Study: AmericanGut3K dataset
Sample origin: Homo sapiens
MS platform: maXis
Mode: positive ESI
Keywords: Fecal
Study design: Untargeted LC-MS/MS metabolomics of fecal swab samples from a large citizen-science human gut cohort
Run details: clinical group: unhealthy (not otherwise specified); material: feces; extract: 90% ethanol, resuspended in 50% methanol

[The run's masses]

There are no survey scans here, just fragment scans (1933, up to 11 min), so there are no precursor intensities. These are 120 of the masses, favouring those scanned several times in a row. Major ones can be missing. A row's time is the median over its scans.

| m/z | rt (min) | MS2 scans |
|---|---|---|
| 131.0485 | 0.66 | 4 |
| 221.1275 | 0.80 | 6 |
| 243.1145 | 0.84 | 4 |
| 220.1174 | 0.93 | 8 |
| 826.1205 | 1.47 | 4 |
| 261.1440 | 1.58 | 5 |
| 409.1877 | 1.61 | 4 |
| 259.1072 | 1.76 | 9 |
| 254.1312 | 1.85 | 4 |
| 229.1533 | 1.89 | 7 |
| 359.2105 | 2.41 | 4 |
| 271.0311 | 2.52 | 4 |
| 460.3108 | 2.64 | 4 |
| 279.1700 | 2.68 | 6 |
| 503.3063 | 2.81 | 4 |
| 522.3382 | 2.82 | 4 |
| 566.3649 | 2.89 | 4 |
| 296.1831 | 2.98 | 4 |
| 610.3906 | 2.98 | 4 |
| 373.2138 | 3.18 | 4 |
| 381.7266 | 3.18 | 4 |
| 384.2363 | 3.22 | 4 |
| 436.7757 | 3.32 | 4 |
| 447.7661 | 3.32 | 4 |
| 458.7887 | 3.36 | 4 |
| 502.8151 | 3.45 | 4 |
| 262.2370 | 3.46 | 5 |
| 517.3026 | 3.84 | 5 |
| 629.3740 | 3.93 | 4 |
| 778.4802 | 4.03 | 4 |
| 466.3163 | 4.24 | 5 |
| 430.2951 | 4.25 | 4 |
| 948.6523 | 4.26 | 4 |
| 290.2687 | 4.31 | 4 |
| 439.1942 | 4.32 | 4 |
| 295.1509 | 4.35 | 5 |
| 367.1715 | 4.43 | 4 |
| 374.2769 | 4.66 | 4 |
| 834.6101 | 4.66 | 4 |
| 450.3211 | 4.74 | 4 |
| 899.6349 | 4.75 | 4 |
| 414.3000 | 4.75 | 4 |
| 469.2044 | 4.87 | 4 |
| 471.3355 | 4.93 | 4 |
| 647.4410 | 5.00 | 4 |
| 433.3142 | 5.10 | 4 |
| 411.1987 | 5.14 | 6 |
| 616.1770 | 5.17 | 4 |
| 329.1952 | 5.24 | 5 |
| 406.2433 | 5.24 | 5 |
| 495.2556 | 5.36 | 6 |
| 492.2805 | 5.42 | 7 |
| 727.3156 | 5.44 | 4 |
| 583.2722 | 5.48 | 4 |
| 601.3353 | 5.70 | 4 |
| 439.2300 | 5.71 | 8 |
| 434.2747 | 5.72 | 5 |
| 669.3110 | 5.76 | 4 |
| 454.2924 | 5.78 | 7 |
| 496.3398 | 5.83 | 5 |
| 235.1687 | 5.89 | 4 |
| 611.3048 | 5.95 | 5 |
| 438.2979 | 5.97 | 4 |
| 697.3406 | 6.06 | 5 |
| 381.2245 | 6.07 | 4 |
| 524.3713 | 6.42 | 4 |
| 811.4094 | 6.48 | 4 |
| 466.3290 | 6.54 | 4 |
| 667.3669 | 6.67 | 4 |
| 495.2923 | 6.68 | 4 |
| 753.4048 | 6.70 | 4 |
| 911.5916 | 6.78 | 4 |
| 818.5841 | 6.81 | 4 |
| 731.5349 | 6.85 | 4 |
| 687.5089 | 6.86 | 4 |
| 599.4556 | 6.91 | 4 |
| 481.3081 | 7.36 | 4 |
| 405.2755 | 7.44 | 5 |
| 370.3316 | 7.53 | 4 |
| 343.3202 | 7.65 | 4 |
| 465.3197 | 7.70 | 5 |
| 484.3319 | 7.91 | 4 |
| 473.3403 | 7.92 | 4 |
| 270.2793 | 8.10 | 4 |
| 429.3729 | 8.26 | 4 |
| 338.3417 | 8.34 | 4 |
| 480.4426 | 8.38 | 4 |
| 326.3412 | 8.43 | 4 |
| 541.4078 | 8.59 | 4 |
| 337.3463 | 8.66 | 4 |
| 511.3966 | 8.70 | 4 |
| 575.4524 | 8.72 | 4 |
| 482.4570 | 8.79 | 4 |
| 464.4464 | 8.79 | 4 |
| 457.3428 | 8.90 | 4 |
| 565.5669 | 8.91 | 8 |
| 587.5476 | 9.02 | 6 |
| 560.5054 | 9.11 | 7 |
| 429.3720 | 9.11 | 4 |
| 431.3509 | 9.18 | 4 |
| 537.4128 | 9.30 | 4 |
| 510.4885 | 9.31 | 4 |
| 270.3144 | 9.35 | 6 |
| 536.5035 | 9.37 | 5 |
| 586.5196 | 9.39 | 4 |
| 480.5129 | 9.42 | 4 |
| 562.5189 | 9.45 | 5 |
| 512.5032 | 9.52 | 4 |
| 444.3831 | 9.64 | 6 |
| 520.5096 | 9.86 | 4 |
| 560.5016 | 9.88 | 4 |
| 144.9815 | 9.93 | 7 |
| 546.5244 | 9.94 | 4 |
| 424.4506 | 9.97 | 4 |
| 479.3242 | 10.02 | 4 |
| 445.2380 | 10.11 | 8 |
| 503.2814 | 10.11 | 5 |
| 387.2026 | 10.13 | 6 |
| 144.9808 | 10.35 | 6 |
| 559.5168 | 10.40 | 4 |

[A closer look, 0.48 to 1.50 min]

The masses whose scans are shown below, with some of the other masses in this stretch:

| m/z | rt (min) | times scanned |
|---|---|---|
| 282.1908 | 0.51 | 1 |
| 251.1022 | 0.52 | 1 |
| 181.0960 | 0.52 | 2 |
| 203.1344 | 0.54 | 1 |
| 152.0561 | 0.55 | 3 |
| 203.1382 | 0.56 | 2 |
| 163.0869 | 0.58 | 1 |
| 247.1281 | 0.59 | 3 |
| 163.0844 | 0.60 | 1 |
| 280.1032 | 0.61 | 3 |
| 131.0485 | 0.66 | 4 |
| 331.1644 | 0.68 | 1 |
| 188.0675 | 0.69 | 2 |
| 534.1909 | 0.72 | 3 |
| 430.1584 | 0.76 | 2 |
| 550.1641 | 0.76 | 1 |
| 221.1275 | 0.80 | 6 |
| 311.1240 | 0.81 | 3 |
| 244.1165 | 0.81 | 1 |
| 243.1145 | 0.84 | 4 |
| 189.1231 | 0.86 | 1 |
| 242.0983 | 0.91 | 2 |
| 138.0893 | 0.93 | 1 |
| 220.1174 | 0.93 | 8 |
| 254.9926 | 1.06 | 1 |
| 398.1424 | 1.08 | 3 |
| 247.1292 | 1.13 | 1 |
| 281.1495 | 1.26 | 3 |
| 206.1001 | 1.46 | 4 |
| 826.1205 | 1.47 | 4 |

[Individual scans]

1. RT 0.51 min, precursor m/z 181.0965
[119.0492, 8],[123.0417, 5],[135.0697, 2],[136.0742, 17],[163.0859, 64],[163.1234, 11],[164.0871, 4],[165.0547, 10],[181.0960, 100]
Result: Precursor loses H2O to 163.0859, CH3NO to 136.0742. Composition C9H13N2O2+; not identified further. A better scan would help confirm this. Confidence 0.96.

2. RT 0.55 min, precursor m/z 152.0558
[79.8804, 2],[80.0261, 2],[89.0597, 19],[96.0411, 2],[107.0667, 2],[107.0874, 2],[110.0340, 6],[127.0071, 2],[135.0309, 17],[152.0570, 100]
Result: Composition C5H6N5O+; not identified further.

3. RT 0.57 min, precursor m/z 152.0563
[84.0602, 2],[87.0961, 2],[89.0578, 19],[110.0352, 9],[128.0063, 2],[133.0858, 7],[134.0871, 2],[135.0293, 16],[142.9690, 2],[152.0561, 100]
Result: Precursor loses NH3 to 135.0293. Assigned product ions: 135.0293 C5H3N4O+, 110.0352 C4H4N3O+. Composition C5H6N5O+; not identified further.

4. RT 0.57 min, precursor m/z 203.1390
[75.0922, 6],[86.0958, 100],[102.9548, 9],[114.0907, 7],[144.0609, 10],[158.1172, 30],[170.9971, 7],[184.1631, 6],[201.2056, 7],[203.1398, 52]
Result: Precursor loses CH3NO to 158.1172. Ion C9H19N2O3+, likely [M+H]+ of C9H18N2O3; structure open. Confidence 0.83. Class: Carboxylic acids and derivatives. A better scan would help confirm this.

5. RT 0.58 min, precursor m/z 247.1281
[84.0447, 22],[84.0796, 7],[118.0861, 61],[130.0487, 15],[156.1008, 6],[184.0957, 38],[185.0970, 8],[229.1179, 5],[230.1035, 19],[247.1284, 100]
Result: Precursor loses C5H7NO3 to 118.0861. [M+H]+ of C10H18N2O5; best candidate, uncertain: gamma-glutamylvaline, CC(C)C(NC(=O)CCC(N)C(=O)O)C(=O)O. Confidence 0.70. Class: Carboxylic acids and derivatives.
Possible structures for C10H18N2O5 [M+H]+ (probability): gamma-glutamylvaline, CC(C)C(NC(=O)CCC(N)C(=O)O)C(=O)O, p=70% | 2-amino-5-[[(1S)-1-carboxybutyl]amino]-5-oxopentanoic acid, CCCC(NC(=O)CCC(N)C(=O)O)C(=O)O, p=8% | none of these, p=22%

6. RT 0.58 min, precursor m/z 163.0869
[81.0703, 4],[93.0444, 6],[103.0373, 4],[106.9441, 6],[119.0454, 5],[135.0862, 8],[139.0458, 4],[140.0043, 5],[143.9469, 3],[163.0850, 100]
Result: Ion formula probably C9H11N2O+. This ion alone may not settle the call.

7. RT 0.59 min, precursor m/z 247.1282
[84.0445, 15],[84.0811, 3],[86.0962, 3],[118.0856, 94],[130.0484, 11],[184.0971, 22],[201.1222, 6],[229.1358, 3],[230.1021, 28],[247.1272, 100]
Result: Precursor loses NH3 to 230.1021, C5H7NO3 to 118.0856. Assigned product ions: 230.1021 C10H16NO5+, 184.0971 C9H14NO3+, 118.0856 C5H12NO2+. Likely gamma-glutamylvaline, CC(C)C(NC(=O)CCC(N)C(=O)O)C(=O)O (C10H18N2O5, [M+H]+). Confidence 0.70. Class: Carboxylic acids and derivatives.
Possible structures for C10H18N2O5 [M+H]+ (probability): gamma-glutamylvaline, CC(C)C(NC(=O)CCC(N)C(=O)O)C(=O)O, p=70% | 2-amino-5-[[(1S)-1-carboxybutyl]amino]-5-oxopentanoic acid, CCCC(NC(=O)CCC(N)C(=O)O)C(=O)O, p=8% | none of these, p=22%

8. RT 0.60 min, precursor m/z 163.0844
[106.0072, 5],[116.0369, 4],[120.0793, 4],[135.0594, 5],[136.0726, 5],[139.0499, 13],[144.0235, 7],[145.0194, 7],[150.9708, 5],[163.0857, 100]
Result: Precursor loses HCN to 136.0726, HNCO to 120.0793.

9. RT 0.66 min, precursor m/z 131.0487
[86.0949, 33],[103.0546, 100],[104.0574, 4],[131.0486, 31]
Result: Precursor loses CO to 103.0546. Fragments with one fitting formula: 103.0546 C8H7+.

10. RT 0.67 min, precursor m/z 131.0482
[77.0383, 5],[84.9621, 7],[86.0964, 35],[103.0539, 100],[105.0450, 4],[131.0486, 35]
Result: Precursor loses CO to 103.0539. Fragments with one fitting formula: 103.0539 C8H7+, 77.0383 C6H5+.

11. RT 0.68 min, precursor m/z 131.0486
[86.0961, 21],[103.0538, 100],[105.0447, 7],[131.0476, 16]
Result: Precursor loses CO to 103.0538. Fragments with one fitting formula: 103.0538 C8H7+.

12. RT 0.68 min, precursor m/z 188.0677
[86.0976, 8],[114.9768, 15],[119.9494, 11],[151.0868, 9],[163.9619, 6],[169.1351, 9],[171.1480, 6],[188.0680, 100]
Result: Ion formula probably C9H11NNaO2+. This ion alone may not settle the call.

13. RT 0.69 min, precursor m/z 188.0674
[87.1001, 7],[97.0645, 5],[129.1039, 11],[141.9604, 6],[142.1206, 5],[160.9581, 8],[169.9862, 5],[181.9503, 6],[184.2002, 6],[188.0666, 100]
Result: Ion formula probably C6H10N3O4+. A better scan would help confirm this.

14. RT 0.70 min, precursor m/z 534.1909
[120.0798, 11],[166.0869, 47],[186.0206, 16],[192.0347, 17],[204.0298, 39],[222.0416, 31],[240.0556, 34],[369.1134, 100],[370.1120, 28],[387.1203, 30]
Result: Fragments with one fitting formula: 120.0798 C8H10N+.

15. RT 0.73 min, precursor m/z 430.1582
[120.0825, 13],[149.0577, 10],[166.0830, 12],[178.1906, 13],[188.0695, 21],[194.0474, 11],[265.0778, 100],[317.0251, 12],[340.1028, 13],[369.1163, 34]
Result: Ion formula probably C19H25N3NaO7+. This ion alone may not settle the call. Confidence 0.66.

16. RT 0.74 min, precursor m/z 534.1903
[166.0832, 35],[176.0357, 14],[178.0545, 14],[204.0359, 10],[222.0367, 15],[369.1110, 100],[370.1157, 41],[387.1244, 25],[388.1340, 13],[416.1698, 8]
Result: Precursor loses C6H10O4 to 388.1340. Formula candidates: C25H32N3O8S+ 0.09.

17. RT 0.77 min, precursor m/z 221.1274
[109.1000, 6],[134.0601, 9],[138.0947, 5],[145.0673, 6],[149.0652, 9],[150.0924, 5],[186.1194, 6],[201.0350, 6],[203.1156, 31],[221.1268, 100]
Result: Precursor loses H2O to 203.1156. Ion formula probably C12H17N2O2+. A better scan would help confirm this.

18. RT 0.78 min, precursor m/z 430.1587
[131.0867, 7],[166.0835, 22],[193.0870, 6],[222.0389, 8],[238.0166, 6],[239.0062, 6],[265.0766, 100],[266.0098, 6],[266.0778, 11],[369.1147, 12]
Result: Ion formula probably C19H25N3NaO7+. This ion alone may not settle the call. Much of the strong signal is not assigned to this ion.

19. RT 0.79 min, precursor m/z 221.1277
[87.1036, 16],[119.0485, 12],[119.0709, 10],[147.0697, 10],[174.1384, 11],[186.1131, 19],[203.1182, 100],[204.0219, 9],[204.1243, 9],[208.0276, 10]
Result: Formula candidates: C12H17N2O2+ 0.92. The first would be C12H16N2O2 as [M+H]+.

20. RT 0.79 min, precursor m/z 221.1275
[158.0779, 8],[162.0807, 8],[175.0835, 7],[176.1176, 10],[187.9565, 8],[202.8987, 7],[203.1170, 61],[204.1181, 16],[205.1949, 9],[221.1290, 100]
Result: Precursor loses H2O to 203.1170. Ion formula probably C12H17N2O2+.

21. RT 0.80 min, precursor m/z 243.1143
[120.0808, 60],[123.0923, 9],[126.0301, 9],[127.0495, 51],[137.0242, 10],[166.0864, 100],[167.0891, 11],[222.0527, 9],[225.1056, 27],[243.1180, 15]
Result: Fragments with one fitting formula: 127.0495 C5H7N2O2+, 120.0808 C8H10N+. Possible markers: 120.0808 (phenylalanine immonium).

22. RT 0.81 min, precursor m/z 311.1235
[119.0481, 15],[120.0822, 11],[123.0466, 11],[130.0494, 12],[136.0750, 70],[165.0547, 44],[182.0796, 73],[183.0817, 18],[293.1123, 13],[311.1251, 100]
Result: Precursor loses H2O to 293.1123, C5H7NO3 to 182.0796. Fragments with one fitting formula: 130.0494 C5H8NO3+. Formula candidates: C14H19N2O6+ 0.75. The first would be C14H18N2O6 as [M+H]+.

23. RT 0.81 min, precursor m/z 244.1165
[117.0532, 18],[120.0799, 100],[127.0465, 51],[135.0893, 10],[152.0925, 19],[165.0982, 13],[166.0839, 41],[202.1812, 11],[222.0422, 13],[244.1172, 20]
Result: Ion formula probably C11H18NO5+. A better scan would help confirm this. Confidence 0.65.

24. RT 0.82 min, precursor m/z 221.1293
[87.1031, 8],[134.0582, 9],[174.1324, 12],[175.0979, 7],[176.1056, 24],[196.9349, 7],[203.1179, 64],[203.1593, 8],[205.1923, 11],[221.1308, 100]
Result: Precursor loses H2O to 203.1179. Formula candidates: C12H17N2O2+ 0.59. The first would be C12H16N2O2 as [M+H]+. If C12H17N2O2+: fragments: 203.1179 C12H15N2O+, 176.1056 C11H14NO+.

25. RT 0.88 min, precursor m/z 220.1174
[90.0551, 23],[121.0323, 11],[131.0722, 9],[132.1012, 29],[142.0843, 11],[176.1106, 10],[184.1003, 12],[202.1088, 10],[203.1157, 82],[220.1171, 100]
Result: Assigned ions: 132.1012 C6H14NO2+, 90.0551 C3H8NO2+. [M+H]+ of C9H17NO5; best candidate, uncertain: pantothenic acid, CC(C)(CO)C(O)C(=O)NCCC(=O)O. Confidence 0.56.
Possible structures for C9H17NO5 [M+H]+ (probability): pantothenic acid, CC(C)(CO)C(O)C(=O)NCCC(=O)O, p=56% | none of these, p=44%

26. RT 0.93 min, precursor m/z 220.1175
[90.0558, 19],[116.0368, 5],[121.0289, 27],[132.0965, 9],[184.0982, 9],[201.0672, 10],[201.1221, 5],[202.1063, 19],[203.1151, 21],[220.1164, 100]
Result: Precursor loses H2O to 202.1063. Assigned ions: 202.1063 C9H16NO4+, 121.0289 C7H5O2+. Ion C9H18NO5+, likely [M+H]+ of C9H17NO5; structure open.

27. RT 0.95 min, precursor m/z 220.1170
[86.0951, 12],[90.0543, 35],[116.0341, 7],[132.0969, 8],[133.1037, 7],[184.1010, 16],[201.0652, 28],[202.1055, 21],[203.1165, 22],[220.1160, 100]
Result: Precursor loses H2O to 202.1055. Assigned product ions: 116.0341 C4H6NO3+, 90.0543 C3H8NO2+. Composition C9H18NO5+; not identified further.

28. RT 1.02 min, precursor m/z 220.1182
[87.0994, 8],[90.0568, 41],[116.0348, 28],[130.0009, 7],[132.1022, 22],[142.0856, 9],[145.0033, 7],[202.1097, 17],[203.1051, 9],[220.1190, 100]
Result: Fragments with one fitting formula: 132.1022 C6H14NO2+, 116.0348 C4H6NO3+.

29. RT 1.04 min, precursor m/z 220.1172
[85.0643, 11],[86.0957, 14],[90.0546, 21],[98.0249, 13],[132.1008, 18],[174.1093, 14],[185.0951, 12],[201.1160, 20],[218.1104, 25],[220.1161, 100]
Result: Fragments: 132.1008 C6H14NO2+, 90.0546 C3H8NO2+, 86.0957 C5H12N+, 85.0643 C5H9O+. Ion C9H18NO5+, likely [M+H]+ of C9H17NO5; structure open.

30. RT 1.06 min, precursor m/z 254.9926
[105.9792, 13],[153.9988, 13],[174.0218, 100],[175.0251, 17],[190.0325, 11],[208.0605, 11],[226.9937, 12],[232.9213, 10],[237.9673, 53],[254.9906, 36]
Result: No annotation.

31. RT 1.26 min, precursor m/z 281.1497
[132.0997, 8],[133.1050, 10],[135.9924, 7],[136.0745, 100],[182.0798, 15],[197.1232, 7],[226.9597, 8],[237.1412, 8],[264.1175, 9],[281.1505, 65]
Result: Assigned ions: 182.0798 C9H12NO3+, 136.0745 C8H10NO+. Ion C14H21N2O4+, likely [M+H]+ of C14H20N2O4; structure open. Confidence 0.87.

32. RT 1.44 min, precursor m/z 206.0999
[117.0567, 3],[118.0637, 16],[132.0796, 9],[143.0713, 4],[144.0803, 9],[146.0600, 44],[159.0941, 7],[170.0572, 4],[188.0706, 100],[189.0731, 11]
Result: Fragments with one fitting formula: 144.0803 C10H10N+, 132.0796 C9H10N+.

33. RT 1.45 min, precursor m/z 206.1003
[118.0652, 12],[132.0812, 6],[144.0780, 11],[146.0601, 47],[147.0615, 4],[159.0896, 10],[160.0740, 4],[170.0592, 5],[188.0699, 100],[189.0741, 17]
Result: Fragments with one fitting formula: 132.0812 C9H10N+, 118.0652 C8H8N+.

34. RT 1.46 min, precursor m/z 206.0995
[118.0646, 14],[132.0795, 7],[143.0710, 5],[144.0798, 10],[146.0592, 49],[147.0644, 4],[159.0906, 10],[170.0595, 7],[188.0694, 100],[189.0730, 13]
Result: Fragments with one fitting formula: 144.0798 C10H10N+, 132.0795 C9H10N+, 118.0646 C8H8N+.

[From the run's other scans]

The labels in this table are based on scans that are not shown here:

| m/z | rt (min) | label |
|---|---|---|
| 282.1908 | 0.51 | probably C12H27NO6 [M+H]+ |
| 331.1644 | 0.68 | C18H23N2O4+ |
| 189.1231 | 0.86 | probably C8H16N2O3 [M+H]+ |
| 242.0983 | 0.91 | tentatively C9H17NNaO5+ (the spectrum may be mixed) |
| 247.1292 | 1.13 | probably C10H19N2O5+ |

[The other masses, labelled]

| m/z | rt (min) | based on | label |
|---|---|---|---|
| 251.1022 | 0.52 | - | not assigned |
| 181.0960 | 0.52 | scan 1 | probably C9H13N2O2+ |
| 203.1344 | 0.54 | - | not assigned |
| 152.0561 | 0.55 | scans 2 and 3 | probably C5H6N5O+ |
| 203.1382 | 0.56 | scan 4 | probably C9H18N2O3 [M+H]+ |
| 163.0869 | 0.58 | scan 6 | tentatively C9H11N2O+ |
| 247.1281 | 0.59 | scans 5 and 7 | likely gamma-glutamylvaline, C10H18N2O5 [M+H]+ |
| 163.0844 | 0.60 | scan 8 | not assigned |
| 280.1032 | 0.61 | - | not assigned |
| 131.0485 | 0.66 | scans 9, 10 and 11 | not assigned |
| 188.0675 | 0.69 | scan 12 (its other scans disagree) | tentatively C9H11NNaO2+ |
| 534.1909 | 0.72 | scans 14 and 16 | not assigned |
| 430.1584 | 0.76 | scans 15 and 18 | tentatively C19H25N3NaO7+ |
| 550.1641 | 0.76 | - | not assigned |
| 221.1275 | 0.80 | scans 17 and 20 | tentatively C12H17N2O2+ |
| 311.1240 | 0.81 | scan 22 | not assigned |
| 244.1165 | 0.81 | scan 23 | tentatively C11H18NO5+ |
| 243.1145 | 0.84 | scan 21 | not assigned |
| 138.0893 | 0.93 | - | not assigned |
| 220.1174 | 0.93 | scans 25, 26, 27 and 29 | tentatively pantothenic acid, C9H17NO5 [M+H]+ |
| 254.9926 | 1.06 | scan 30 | not assigned |
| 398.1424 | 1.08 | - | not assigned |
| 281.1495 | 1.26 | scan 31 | probably C14H20N2O4 [M+H]+ |
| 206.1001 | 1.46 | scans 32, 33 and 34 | not assigned |
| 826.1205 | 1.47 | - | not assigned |